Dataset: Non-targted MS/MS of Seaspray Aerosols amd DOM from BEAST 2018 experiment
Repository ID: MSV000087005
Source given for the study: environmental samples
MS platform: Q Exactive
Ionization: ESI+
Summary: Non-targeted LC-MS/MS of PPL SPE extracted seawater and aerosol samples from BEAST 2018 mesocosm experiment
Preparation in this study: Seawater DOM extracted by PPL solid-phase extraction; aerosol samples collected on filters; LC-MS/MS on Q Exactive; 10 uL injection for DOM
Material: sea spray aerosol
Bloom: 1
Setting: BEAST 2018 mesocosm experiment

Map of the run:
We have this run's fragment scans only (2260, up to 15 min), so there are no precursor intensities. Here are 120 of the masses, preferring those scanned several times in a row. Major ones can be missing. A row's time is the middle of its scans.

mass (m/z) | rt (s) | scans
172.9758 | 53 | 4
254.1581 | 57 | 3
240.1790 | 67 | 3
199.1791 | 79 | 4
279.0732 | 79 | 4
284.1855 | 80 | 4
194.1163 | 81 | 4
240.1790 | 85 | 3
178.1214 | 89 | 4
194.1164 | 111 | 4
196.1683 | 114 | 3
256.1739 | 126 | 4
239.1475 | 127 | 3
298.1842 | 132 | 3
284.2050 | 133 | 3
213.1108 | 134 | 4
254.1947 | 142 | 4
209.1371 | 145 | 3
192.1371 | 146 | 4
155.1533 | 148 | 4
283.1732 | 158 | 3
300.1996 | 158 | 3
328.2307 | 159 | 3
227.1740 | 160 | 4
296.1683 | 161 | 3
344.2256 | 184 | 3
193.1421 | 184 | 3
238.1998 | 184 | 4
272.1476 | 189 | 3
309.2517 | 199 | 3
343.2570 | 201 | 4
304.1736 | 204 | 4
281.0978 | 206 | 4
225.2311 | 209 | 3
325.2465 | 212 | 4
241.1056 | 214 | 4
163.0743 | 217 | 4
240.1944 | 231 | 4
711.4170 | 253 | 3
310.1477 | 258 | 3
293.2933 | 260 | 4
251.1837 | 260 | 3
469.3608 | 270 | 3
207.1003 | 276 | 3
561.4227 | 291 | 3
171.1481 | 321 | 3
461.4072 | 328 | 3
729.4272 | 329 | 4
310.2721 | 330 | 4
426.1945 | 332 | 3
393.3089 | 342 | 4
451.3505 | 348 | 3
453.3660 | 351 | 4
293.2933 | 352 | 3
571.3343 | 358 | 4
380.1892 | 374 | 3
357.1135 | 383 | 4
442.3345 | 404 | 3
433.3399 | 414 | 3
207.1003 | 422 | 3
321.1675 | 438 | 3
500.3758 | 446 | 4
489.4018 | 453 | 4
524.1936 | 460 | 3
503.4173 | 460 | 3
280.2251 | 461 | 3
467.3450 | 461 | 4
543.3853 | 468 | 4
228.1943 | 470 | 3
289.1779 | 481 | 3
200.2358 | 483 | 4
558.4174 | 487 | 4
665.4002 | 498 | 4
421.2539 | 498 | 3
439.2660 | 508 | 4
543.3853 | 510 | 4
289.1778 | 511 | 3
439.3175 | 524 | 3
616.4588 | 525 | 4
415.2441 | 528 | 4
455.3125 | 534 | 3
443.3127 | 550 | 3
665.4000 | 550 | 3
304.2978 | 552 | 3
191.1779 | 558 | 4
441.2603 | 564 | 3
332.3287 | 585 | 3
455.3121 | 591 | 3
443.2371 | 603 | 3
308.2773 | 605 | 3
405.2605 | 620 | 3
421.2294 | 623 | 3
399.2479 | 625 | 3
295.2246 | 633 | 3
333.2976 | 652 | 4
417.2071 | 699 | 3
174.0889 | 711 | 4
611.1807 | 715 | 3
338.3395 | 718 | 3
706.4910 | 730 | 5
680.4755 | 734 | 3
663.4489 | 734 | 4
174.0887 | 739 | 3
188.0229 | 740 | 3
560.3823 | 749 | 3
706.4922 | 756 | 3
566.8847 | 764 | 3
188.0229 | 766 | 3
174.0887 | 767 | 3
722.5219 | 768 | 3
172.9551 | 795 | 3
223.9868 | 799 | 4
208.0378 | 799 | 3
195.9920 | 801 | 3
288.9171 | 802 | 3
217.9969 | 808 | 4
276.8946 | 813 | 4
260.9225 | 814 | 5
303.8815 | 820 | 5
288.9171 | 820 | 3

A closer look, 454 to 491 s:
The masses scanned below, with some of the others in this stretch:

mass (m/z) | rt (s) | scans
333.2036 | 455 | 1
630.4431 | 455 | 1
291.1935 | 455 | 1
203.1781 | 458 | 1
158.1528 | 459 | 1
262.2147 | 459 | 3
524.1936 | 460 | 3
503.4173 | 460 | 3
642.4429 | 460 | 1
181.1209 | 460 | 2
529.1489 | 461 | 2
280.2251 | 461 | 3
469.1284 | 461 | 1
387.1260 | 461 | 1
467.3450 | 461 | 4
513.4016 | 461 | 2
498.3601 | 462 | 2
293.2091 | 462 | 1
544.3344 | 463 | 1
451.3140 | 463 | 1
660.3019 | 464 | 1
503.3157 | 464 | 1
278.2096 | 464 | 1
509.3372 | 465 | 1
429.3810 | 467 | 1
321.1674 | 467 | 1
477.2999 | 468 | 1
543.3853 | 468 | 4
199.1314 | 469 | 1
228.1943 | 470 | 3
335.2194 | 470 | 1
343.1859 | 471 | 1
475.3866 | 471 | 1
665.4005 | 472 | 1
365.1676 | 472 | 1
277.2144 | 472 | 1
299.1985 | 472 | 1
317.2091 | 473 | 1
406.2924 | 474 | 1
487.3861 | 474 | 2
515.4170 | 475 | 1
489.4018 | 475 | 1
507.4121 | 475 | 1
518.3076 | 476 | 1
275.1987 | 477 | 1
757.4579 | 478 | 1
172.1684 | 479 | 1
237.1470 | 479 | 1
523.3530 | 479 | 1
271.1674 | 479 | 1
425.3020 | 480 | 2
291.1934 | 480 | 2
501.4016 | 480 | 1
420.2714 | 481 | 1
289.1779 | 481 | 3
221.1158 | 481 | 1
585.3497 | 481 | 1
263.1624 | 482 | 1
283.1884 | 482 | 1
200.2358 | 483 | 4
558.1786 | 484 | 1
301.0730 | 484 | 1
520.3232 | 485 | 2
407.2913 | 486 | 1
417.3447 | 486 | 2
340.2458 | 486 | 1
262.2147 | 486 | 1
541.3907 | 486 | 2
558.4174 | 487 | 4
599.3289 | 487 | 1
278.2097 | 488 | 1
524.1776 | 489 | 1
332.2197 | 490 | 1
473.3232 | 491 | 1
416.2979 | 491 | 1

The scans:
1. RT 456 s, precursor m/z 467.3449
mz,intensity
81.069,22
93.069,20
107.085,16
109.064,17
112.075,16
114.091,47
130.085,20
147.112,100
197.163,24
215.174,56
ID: Ion C26H47N2O5+, likely [M+H]+ of C26H46N2O5; structure open. Estimated probability 0.76.
Peak assignments:
  81.069 C6H9+
  93.069 C7H9+
  107.085 C8H11+
  109.064 C7H9O+
  112.075 C6H10NO+
  114.091 C6H12NO+
  130.085 C6H12NO2+
  147.112 C6H15N2O2+
  197.163 C11H21N2O+
  215.174 C11H23N2O2+

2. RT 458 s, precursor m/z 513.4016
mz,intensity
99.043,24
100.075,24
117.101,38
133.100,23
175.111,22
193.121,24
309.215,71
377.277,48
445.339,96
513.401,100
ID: Ion formula probably C32H53N2O3+. Estimated probability 0.65.
Peak assignments:
  99.043 C5H7O2+
  100.075 C5H10NO+
  117.101 C5H13N2O+
  133.100 C10H13+
  175.111 C12H15O+
  193.121 C12H17O2+
  309.215 C17H29N2O3+
  377.277 C22H37N2O3+
  445.339 C27H45N2O3+
  513.401 precursor

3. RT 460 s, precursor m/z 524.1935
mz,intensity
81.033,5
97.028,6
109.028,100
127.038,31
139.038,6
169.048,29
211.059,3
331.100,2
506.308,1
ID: Tentatively CC(=O)OCC(COC(C)=O)OC1OC(COC(C)=O)C(OC(C)=O)C(OC(C)=O)C1OC(C)=O or a related isomer (C21H30O14, [M+NH4]+). Estimated probability 0.52. Likely class: Carboxylic acids and derivatives.
Peak assignments:
  81.033 C5H5O+
  97.028 C5H5O2+
  109.028 C6H5O2+
  127.038 C6H7O3+
  139.038 C7H7O3+
  169.048 C8H9O4+
Structure candidates for C21H30O14 [M+NH4]+, most likely first:
  CC(=O)OCC(COC(C)=O)OC1OC(COC(C)=O)C(OC(C)=O)C(OC(C)=O)C1OC(C)=O: 0.24
  CC(=O)OCC(COC1OC(COC(C)=O)C(OC(C)=O)C(OC(C)=O)C1OC(C)=O)OC(C)=O: 0.12
  not listed: 0.64

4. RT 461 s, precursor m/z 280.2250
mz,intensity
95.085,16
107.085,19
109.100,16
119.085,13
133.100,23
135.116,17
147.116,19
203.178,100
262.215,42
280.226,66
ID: Composition C17H30NO2+; not identified further. Estimated probability 1.00.
Peak assignments:
  95.085 C7H11+
  107.085 C8H11+
  109.100 C8H13+
  119.085 C9H11+
  133.100 C10H13+
  135.116 C10H15+
  147.116 C11H15+
  203.178 C15H23+
  262.215 C17H28NO+
  280.226 precursor

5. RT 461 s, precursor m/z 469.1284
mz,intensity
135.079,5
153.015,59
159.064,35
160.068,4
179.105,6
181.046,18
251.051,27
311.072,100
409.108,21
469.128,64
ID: Ion C19H26NaO12+, likely [M+Na]+ of C19H26O12; structure open. Estimated probability 0.98. Likely class: Carboxylic acids and derivatives.
Peak assignments:
  135.079 C9H11O+
  153.015 C5H6NaO4+
  159.064 C7H11O4+
  179.105 C11H15O2+
  181.046 C7H10NaO4+
  251.051 C10H12NaO6+
  311.072 C12H16NaO8+
  409.108 C17H22NaO10+
  469.128 precursor

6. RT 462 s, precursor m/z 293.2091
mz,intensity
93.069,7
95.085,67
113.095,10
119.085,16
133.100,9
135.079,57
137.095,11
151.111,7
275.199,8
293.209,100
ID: Composition C18H29O3+; not identified further. Estimated probability 1.00.
Peak assignments:
  93.069 C7H9+
  95.085 C7H11+
  113.095 C7H13O+
  119.085 C9H11+
  133.100 C10H13+
  135.079 C9H11O+
  137.095 C9H13O+
  151.111 C10H15O+
  275.199 C18H27O2+
  293.209 precursor

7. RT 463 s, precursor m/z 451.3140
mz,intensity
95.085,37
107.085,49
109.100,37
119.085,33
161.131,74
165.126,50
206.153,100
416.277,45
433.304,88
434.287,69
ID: Ion formula probably C25H43N2O5+. Estimated probability 0.84.
Peak assignments:
  95.085 C7H11+
  107.085 C8H11+
  109.100 C8H13+
  119.085 C9H11+
  161.131 C12H17+
  165.126 C11H17O+
  206.153 C13H20NO+
  416.277 C25H38NO4+
  433.304 C25H41N2O4+
  434.287 C25H40NO5+

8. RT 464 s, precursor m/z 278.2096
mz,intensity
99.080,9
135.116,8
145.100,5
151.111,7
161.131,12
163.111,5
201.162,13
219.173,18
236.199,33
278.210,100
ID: Ion C17H28NO2+, likely [M+H]+ of C17H27NO2; structure open. Estimated probability 0.89.
Peak assignments:
  99.080 C6H11O+
  135.116 C10H15+
  145.100 C11H13+
  151.111 C10H15O+
  161.131 C12H17+
  163.111 C11H15O+
  201.162 C15H21+
  219.173 C15H23O+
  236.199 C15H26NO+
  278.210 precursor

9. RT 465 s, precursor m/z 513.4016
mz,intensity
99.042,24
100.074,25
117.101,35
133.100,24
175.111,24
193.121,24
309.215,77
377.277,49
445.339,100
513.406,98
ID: Neutral losses: C5H8 to 445.339. Tentative formulas, best first: C32H53N2O3+, score 0.51. Top candidate: [M+H]+ of C32H52N2O3. If C32H53N2O3+: peaks explained: 445.339 C27H45N2O3+, 377.277 C22H37N2O3+, 309.215 C17H29N2O3+, 193.121 C12H17O2+, 175.111 C12H15O+, 133.100 C10H13+, 117.101 C5H13N2O+. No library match.

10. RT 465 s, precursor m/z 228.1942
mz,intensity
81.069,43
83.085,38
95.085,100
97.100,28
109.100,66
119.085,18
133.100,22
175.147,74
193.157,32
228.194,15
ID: Composition C13H26NO2+; not identified further. Estimated probability 1.00. Likely class: Fatty Acyls.
Peak assignments:
  81.069 C6H9+
  83.085 C6H11+
  95.085 C7H11+
  97.100 C7H13+
  109.100 C8H13+
  119.085 C9H11+
  133.100 C10H13+
  175.147 C13H19+
  193.157 C13H21O+
  228.194 precursor

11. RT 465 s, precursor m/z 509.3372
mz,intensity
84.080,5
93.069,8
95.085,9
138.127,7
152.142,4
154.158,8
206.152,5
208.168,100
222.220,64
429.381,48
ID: Ion formula probably C28H49N2O4S+. Estimated probability 0.51.
Peak assignments:
  84.080 C5H10N+
  93.069 C7H9+
  95.085 C7H11+
  138.127 C9H16N+
  154.158 C10H20N+
  206.152 C13H20NO+
  208.168 C13H22NO+
  222.220 C15H28N+
  429.381 C28H49N2O+

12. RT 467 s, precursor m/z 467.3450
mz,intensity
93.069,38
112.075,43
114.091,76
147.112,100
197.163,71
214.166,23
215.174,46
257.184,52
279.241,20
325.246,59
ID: Ion C26H47N2O5+, likely [M+H]+ of C26H46N2O5; structure open. This scan alone may not settle the call. Estimated probability 0.70.
Peak assignments:
  93.069 C7H9+
  112.075 C6H10NO+
  114.091 C6H12NO+
  147.112 C6H15N2O2+
  197.163 C11H21N2O+
  215.174 C11H23N2O2+
  257.184 C13H25N2O3+
  279.241 C17H31N2O+
  325.246 C18H33N2O3+

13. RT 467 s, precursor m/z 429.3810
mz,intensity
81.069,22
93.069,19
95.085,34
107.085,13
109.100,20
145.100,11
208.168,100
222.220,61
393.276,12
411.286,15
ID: Ion C28H49N2O+, likely [M+H]+ of C28H48N2O; structure open. Estimated probability 0.79.
Peak assignments:
  81.069 C6H9+
  93.069 C7H9+
  95.085 C7H11+
  107.085 C8H11+
  109.100 C8H13+
  145.100 C11H13+
  208.168 C13H22NO+
  222.220 C15H28N+

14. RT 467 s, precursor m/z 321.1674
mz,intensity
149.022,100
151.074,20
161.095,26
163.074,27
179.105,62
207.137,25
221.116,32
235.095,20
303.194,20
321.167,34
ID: Ion C18H25O5+, likely [M+H]+ of C18H24O5; structure open. Estimated probability 0.85.
Peak assignments:
  149.022 C8H5O3+
  151.074 C9H11O2+
  161.095 C11H13O+
  163.074 C10H11O2+
  179.105 C11H15O2+
  207.137 C13H19O2+
  221.116 C13H17O3+
  235.095 C13H15O4+
  321.167 precursor

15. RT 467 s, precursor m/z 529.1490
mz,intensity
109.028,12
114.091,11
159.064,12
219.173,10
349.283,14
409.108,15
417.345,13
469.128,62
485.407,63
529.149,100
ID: Elutes with scan 3, and the two masses fit one molecule, C21H30O14, as [M+NH4]+ there and [M+Na]+ here. That would make the ion C21H30NaO14+.

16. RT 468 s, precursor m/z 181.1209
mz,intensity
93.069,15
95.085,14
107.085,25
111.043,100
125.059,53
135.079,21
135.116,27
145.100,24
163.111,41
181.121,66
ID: Composition C11H17O2+; not identified further. Estimated probability 1.00.
Peak assignments:
  93.069 C7H9+
  95.085 C7H11+
  107.085 C8H11+
  111.043 C6H7O2+
  125.059 C7H9O2+
  135.079 C9H11O+
  135.116 C10H15+
  145.100 C11H13+
  163.111 C11H15O+
  181.121 precursor

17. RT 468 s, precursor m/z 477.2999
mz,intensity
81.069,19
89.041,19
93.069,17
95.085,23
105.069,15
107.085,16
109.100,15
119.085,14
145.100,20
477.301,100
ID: Tentative formulas, best first: C28H45O4S+, score 0.85. If C28H45O4S+: assigned ions: 145.100 C11H13+, 119.085 C9H11+, 109.100 C8H13+, 107.085 C8H11+, 105.069 C8H9+, 95.085 C7H11+, 93.069 C7H9+, 89.041 C4H9S+, 81.069 C6H9+. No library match.

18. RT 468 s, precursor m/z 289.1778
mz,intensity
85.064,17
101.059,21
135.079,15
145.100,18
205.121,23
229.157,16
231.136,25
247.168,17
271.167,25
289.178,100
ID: Composition C18H25O3+; not identified further. Estimated probability 0.99.
Peak assignments:
  85.064 C5H9O+
  101.059 C5H9O2+
  135.079 C9H11O+
  145.100 C11H13+
  205.121 C13H17O2+
  229.157 C16H21O+
  231.136 C15H19O2+
  247.168 C16H23O2+
  271.167 C18H23O2+
  289.178 precursor

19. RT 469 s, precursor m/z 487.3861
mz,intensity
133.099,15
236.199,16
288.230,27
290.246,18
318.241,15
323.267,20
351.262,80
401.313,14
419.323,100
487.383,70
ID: Ion formula probably C30H51N2O3+. Estimated probability 0.79.
Peak assignments:
  236.199 C15H26NO+
  288.230 C19H30NO+
  290.246 C19H32NO+
  318.241 C20H32NO2+
  323.267 C19H35N2O2+
  351.262 C20H35N2O3+
  401.313 C25H41N2O2+
  419.323 C25H43N2O3+
  487.383 precursor

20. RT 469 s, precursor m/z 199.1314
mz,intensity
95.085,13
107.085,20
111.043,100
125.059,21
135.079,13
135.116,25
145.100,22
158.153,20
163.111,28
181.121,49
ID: Composition C11H19O3+; not identified further. Estimated probability 1.00.
Peak assignments:
  95.085 C7H11+
  107.085 C8H11+
  111.043 C6H7O2+
  125.059 C7H9O2+
  135.079 C9H11O+
  135.116 C10H15+
  145.100 C11H13+
  163.111 C11H15O+
  181.121 C11H17O2+

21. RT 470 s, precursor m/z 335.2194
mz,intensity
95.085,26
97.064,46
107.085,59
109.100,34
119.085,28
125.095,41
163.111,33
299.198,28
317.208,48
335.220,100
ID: Composition C20H31O4+; not identified further. Estimated probability 1.00.
Peak assignments:
  95.085 C7H11+
  97.064 C6H9O+
  107.085 C8H11+
  109.100 C8H13+
  119.085 C9H11+
  125.095 C8H13O+
  163.111 C11H15O+
  299.198 C20H27O2+
  335.220 precursor

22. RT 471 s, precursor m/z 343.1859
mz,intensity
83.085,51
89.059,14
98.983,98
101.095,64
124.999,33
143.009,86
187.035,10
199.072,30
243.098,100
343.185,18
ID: Tentatively bis(2-butoxyethyl) 2-hydroxyethyl phosphate, CCCCOCCOP(=O)(OCCO)OCCOCCCC or a related isomer (C14H31O7P, [M+H]+). Estimated probability 0.52. Likely class: Organic phosphoric acids and derivatives.
Peak assignments:
  83.085 C6H11+
  89.059 C4H9O2+
  98.983 H4O4P+
  101.095 C6H13O+
  124.999 C2H6O4P+
  143.009 C2H8O5P+
  187.035 C4H12O6P+
  199.072 C6H16O5P+
  243.098 C8H20O6P+
  343.185 precursor
Structure candidates for C14H31O7P [M+H]+, most likely first:
  bis(2-butoxyethyl) 2-hydroxyethyl phosphate, CCCCOCCOP(=O)(OCCO)OCCOCCCC: 0.48
  CCCCOCCOCCOP(=O)(O)OCCOCCCC (in silico): 0.05
  not listed: 0.47

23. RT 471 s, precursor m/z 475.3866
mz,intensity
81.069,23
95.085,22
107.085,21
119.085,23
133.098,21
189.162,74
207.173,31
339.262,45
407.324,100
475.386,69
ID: Neutral losses: C5H8 to 407.324. Tentative formulas, best first: C29H51N2O3+, score 0.70. Top candidate: [M+H]+ of C29H50N2O3. If C29H51N2O3+: fragments: 407.324 C24H43N2O3+, 339.262 C19H35N2O3+, 207.173 C14H23O+, 189.162 C14H21+, 119.085 C9H11+, 107.085 C8H11+, 95.085 C7H11+, 81.069 C6H9+. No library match.

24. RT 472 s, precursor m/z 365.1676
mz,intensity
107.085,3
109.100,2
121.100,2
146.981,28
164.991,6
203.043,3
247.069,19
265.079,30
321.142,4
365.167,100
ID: Elutes with scan 22, and the two masses fit one molecule, C14H31O7P, as [M+H]+ there and [M+Na]+ here. The ion is then C14H31NaO7P+.
Peak assignments:
  107.085 C8H11+
  109.100 C8H13+
  121.100 C9H13+
  146.981 C2H5NaO4P+
  164.991 C2H7NaO5P+
  203.043 C6H13NaO4P+
  247.069 C8H17NaO5P+
  265.079 C8H19NaO6P+
  321.142 C12H27NaO6P+
  365.167 precursor
Structure candidates for C14H31O7P [M+Na]+, most likely first:
  bis(2-butoxyethyl) 2-hydroxyethyl phosphate, CCCCOCCOP(=O)(OCCO)OCCOCCCC: 0.47
  not listed: 0.53

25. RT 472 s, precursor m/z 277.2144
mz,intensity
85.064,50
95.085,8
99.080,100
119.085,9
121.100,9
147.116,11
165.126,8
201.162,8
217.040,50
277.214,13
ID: Composition C18H29O2+; not identified further. Estimated probability 1.00.
Peak assignments:
  85.064 C5H9O+
  95.085 C7H11+
  99.080 C6H11O+
  119.085 C9H11+
  121.100 C9H13+
  147.116 C11H15+
  165.126 C11H17O+
  201.162 C15H21+
  277.214 precursor

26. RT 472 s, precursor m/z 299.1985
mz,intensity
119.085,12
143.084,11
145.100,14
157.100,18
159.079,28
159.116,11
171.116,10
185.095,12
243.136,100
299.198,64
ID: Ion formula probably C20H27O2+. Estimated probability 0.78.
Peak assignments:
  119.085 C9H11+
  143.084 C11H11+
  145.100 C11H13+
  157.100 C12H13+
  159.079 C11H11O+
  159.116 C12H15+
  171.116 C13H15+
  185.095 C13H13O+
  243.136 C16H19O2+
  299.198 precursor

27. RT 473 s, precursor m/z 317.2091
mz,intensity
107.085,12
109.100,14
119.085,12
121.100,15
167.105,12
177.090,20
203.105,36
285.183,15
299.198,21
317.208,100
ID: Composition C20H29O3+; not identified further. Estimated probability 1.00.
Peak assignments:
  107.085 C8H11+
  109.100 C8H13+
  119.085 C9H11+
  121.100 C9H13+
  167.105 C10H15O2+
  177.090 C11H13O2+
  203.105 C13H15O2+
  285.183 C19H25O2+
  299.198 C20H27O2+
  317.208 precursor

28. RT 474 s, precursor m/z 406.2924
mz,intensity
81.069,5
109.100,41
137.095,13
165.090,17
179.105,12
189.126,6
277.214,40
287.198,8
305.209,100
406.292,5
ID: Composition C24H40NO4+; not identified further. Estimated probability 0.94.
Peak assignments:
  81.069 C6H9+
  109.100 C8H13+
  137.095 C9H13O+
  165.090 C10H13O2+
  179.105 C11H15O2+
  189.126 C13H17O+
  277.214 C18H29O2+
  287.198 C19H27O2+
  305.209 C19H29O3+
  406.292 precursor

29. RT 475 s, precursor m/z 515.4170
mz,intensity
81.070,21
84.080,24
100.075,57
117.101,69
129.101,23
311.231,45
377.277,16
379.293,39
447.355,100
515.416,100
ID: Ion formula probably C32H55N2O3+. Estimated probability 0.65.
Peak assignments:
  81.070 C6H9+
  84.080 C5H10N+
  100.075 C5H10NO+
  117.101 C5H13N2O+
  129.101 C6H13N2O+
  311.231 C17H31N2O3+
  377.277 C22H37N2O3+
  379.293 C22H39N2O3+
  447.355 C27H47N2O3+
  515.416 precursor

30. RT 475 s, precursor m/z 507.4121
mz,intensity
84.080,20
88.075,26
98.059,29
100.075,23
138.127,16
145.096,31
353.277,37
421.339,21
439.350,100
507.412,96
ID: Composition C30H55N2O4+; not identified further. Estimated probability 0.93.
Peak assignments:
  84.080 C5H10N+
  88.075 C4H10NO+
  98.059 C5H8NO+
  100.075 C5H10NO+
  138.127 C9H16N+
  145.096 C6H13N2O2+
  353.277 C20H37N2O3+
  421.339 C25H45N2O3+
  439.350 C25H47N2O4+
  507.412 precursor

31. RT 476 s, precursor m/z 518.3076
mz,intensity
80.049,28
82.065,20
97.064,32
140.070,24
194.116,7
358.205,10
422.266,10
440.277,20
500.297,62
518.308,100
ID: Composition C29H44NO7+; not identified further. Estimated probability 0.98.
Peak assignments:
  80.049 C5H6N+
  82.065 C5H8N+
  97.064 C6H9O+
  140.070 C7H10NO2+
  194.116 C11H16NO2+
  422.266 C27H36NO3+
  440.277 C27H38NO4+
  500.297 C29H42NO6+
  518.308 precursor

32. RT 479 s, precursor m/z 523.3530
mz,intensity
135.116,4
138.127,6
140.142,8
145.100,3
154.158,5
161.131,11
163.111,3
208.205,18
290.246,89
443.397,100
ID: Neutral losses: SO3 to 443.397. Tentative formulas, best first: C29H51N2O4S+, score 0.67. If C29H51N2O4S+: fragment formulas: 443.397 C29H51N2O+, 290.246 C19H32NO+, 208.205 C14H26N+, 161.131 C12H17+, 154.158 C10H20N+, 140.142 C9H18N+, 138.127 C9H16N+, 135.116 C10H15+. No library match.

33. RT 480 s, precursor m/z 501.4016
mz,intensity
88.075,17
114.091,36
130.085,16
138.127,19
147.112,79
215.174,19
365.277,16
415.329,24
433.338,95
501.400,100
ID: Ion formula probably C31H53N2O3+. Estimated probability 0.78.
Peak assignments:
  88.075 C4H10NO+
  114.091 C6H12NO+
  130.085 C6H12NO2+
  138.127 C9H16N+
  147.112 C6H15N2O2+
  215.174 C11H23N2O2+
  365.277 C21H37N2O3+
  415.329 C26H43N2O2+
  433.338 C26H45N2O3+
  501.400 precursor

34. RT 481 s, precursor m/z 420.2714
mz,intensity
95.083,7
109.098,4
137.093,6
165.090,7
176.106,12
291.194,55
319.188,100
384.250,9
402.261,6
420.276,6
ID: Composition C24H38NO5+; not identified further. Estimated probability 0.96.
Peak assignments:
  165.090 C10H13O2+
  176.106 C11H14NO+
  291.194 C18H27O3+
  319.188 C19H27O4+
  384.250 C24H34NO3+
  402.261 C24H36NO4+
  420.276 precursor

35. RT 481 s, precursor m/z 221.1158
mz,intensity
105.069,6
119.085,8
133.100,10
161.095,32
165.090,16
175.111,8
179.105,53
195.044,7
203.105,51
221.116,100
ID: Composition C13H17O3+; not identified further. Estimated probability 1.00.
Peak assignments:
  105.069 C8H9+
  119.085 C9H11+
  133.100 C10H13+
  161.095 C11H13O+
  165.090 C10H13O2+
  175.111 C12H15O+
  179.105 C11H15O2+
  203.105 C13H15O2+
  221.116 precursor

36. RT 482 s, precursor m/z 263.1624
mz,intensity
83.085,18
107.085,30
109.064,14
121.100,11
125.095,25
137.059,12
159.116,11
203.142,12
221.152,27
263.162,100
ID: Composition C16H23O3+; not identified further. Estimated probability 1.00.
Peak assignments:
  83.085 C6H11+
  107.085 C8H11+
  109.064 C7H9O+
  121.100 C9H13+
  125.095 C8H13O+
  137.059 C8H9O2+
  159.116 C12H15+
  203.142 C14H19O+
  221.152 C14H21O2+
  263.162 precursor

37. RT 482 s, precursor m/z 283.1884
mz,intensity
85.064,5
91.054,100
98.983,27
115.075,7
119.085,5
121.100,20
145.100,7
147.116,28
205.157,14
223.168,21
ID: Ion C16H27O4+, likely [M+H]+ of C16H26O4; structure open. Estimated probability 0.85.
Peak assignments:
  85.064 C5H9O+
  91.054 C7H7+
  115.075 C6H11O2+
  119.085 C9H11+
  121.100 C9H13+
  145.100 C11H13+
  147.116 C11H15+
  205.157 C14H21O+
  223.168 C14H23O2+

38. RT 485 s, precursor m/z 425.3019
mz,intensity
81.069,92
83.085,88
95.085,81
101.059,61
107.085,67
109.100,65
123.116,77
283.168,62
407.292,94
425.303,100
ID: Composition C28H41O3+; not identified further. Estimated probability 1.00.
Peak assignments:
  81.069 C6H9+
  83.085 C6H11+
  95.085 C7H11+
  101.059 C5H9O2+
  107.085 C8H11+
  109.100 C8H13+
  123.116 C9H15+
  283.168 C19H23O2+
  407.292 C28H39O2+
  425.303 precursor

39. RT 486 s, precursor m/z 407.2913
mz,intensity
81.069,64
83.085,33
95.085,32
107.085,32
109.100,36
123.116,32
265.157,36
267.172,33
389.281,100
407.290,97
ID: Ion formula probably C28H39O2+. Estimated probability 0.82.
Peak assignments:
  81.069 C6H9+
  83.085 C6H11+
  95.085 C7H11+
  107.085 C8H11+
  109.100 C8H13+
  123.116 C9H15+
  265.157 C19H21O+
  267.172 C19H23O+
  389.281 C28H37O+
  407.290 precursor

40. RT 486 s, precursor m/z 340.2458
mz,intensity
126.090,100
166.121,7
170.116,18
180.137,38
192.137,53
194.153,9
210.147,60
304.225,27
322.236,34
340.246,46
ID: Ion C19H34NO4+, likely [M+H]+ of C19H33NO4; structure open. Estimated probability 0.94.
Peak assignments:
  126.090 C7H12NO+
  166.121 C10H16NO+
  170.116 C9H16NO2+
  180.137 C11H18NO+
  192.137 C12H18NO+
  194.153 C12H20NO+
  210.147 C12H20NO2+
  304.225 C19H30NO2+
  322.236 C19H32NO3+
  340.246 precursor

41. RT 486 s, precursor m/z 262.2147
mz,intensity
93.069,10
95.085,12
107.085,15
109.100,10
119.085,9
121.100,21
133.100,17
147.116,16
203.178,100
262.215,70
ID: Composition C17H28NO+; not identified further. Estimated probability 0.98.
Peak assignments:
  93.069 C7H9+
  95.085 C7H11+
  107.085 C8H11+
  109.100 C8H13+
  119.085 C9H11+
  121.100 C9H13+
  133.100 C10H13+
  147.116 C11H15+
  203.178 C15H23+
  262.215 precursor

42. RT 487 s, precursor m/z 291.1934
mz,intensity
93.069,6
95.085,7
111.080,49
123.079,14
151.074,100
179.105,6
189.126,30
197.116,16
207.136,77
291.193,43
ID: Composition C18H27O3+; not identified further. Estimated probability 0.99.
Peak assignments:
  93.069 C7H9+
  95.085 C7H11+
  111.080 C7H11O+
  123.079 C8H11O+
  151.074 C9H11O2+
  179.105 C11H15O2+
  189.126 C13H17O+
  197.116 C11H17O3+
  207.136 C13H19O2+
  291.193 precursor

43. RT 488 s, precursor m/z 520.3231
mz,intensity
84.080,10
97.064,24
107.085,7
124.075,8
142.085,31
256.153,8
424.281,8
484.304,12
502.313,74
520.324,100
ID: Composition C29H46NO7+; not identified further. Estimated probability 0.97.
Peak assignments:
  84.080 C5H10N+
  97.064 C6H9O+
  107.085 C8H11+
  124.075 C7H10NO+
  142.085 C7H12NO2+
  256.153 C13H22NO4+
  424.281 C27H38NO3+
  484.304 C29H42NO5+
  502.313 C29H44NO6+
  520.324 precursor

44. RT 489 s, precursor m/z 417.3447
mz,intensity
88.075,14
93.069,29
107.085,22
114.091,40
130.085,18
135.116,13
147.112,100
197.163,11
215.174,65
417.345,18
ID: Tentative formulas, best first: C26H45N2O2+, score 0.75. Top candidate: [M+H]+ of C26H44N2O2. If C26H45N2O2+: fragment formulas: 215.174 C11H23N2O2+, 197.163 C11H21N2O+, 147.112 C6H15N2O2+, 135.116 C10H15+, 130.085 C6H12NO2+, 114.091 C6H12NO+, 107.085 C8H11+, 93.069 C7H9+, 88.075 C4H10NO+. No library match.

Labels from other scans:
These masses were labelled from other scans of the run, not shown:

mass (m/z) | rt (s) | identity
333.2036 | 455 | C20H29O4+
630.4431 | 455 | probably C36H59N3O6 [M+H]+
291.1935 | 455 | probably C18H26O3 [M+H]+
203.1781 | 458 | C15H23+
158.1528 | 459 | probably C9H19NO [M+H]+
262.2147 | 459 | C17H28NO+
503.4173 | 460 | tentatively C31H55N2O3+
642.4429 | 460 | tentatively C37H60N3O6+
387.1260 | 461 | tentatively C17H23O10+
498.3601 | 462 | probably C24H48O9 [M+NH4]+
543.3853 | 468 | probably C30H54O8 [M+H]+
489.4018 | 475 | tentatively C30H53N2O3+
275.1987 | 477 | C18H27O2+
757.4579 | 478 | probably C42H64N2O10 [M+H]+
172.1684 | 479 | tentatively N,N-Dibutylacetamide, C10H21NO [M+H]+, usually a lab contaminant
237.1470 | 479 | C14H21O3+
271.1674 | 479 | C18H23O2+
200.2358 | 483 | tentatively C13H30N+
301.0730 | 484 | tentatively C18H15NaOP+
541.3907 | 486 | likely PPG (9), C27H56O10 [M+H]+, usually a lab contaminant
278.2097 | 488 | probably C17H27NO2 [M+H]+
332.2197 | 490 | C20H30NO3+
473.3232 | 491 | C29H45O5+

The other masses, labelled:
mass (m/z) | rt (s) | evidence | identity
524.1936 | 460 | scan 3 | tentatively CC(=O)OCC(COC(C)=O)OC1OC(COC(C)=O)C(OC(C)=O)C(OC(C)=O)C1OC(C)=O or an isomer, C21H30O14 [M+NH4]+
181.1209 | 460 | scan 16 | C11H17O2+
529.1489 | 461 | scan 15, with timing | probably [M+Na]+ of the molecule that gives 524.1936 (C21H30O14)
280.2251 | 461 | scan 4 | C17H30NO2+
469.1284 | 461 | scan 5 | probably C19H26O12 [M+Na]+
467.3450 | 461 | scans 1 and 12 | probably C26H46N2O5 [M+H]+
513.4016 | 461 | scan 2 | tentatively C32H53N2O3+
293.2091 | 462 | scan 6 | C18H29O3+
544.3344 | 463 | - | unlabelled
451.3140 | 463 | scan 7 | tentatively C25H43N2O5+
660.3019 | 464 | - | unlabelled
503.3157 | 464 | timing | probably [M+Na]+ of the molecule that gives 498.3601 (C24H48O9)
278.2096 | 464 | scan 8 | probably C17H27NO2 [M+H]+
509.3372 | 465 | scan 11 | tentatively C28H49N2O4S+
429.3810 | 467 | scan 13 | probably C28H48N2O [M+H]+
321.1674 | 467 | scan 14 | probably C18H24O5 [M+H]+
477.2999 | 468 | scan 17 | unlabelled
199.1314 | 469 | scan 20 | C11H19O3+
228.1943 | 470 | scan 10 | C13H26NO2+
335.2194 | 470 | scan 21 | C20H31O4+
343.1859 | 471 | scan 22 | tentatively bis(2-butoxyethyl) 2-hydroxyethyl phosphate or an isomer, C14H31O7P [M+H]+, usually a lab contaminant
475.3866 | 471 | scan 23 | unlabelled
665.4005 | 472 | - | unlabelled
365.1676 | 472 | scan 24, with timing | probably [M+Na]+ of the molecule that gives 343.1859 (tentatively bis(2-butoxyethyl) 2-hydroxyethyl phosphate or an isomer), usually a lab contaminant
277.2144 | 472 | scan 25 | C18H29O2+
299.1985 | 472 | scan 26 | tentatively C20H27O2+
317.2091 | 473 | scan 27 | C20H29O3+
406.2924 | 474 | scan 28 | C24H40NO4+
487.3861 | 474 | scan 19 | tentatively C30H51N2O3+
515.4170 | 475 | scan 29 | tentatively C32H55N2O3+
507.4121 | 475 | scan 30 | C30H55N2O4+
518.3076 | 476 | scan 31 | C29H44NO7+
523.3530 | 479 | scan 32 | unlabelled
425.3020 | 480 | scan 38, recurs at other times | C28H41O3+ (perhaps background, or a peak's tail)
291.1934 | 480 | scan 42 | C18H27O3+
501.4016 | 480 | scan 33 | tentatively C31H53N2O3+
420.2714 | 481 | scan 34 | C24H38NO5+
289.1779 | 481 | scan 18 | C18H25O3+
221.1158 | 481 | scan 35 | C13H17O3+
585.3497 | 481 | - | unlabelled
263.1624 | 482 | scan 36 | C16H23O3+
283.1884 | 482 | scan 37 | probably C16H26O4 [M+H]+
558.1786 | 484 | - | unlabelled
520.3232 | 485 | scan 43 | C29H46NO7+
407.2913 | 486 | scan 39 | tentatively C28H39O2+
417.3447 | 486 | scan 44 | unlabelled
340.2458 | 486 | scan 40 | probably C19H33NO4 [M+H]+
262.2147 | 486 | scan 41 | C17H28NO+
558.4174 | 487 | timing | probably [M+NH4]+ of the molecule that gives 541.3907 (likely PPG (9)), usually a lab contaminant
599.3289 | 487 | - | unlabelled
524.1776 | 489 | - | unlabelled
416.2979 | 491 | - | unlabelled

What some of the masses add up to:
- At 460 s, 2 masses probably come from one molecule, tentatively CC(=O)OCC(COC(C)=O)OC1OC(COC(C)=O)C(OC(C)=O)C(OC(C)=O)C1OC(C)=O or an isomer (C21H30O14): 524.1936 [M+NH4]+ and 529.1489 [M+Na]+.
- At 462 s, 2 masses probably come from one molecule, C24H48O9: 498.3601 [M+NH4]+ and 503.3157 [M+Na]+.
- At 471 s, 2 masses probably come from one molecule, tentatively bis(2-butoxyethyl) 2-hydroxyethyl phosphate or an isomer (C14H31O7P), usually a lab contaminant: 343.1859 [M+H]+ and 365.1676 [M+Na]+.
- At 486 s, 2 masses probably come from one molecule, likely PPG (9) (C27H56O10), usually a lab contaminant: 541.3907 [M+H]+ and 558.4174 [M+NH4]+.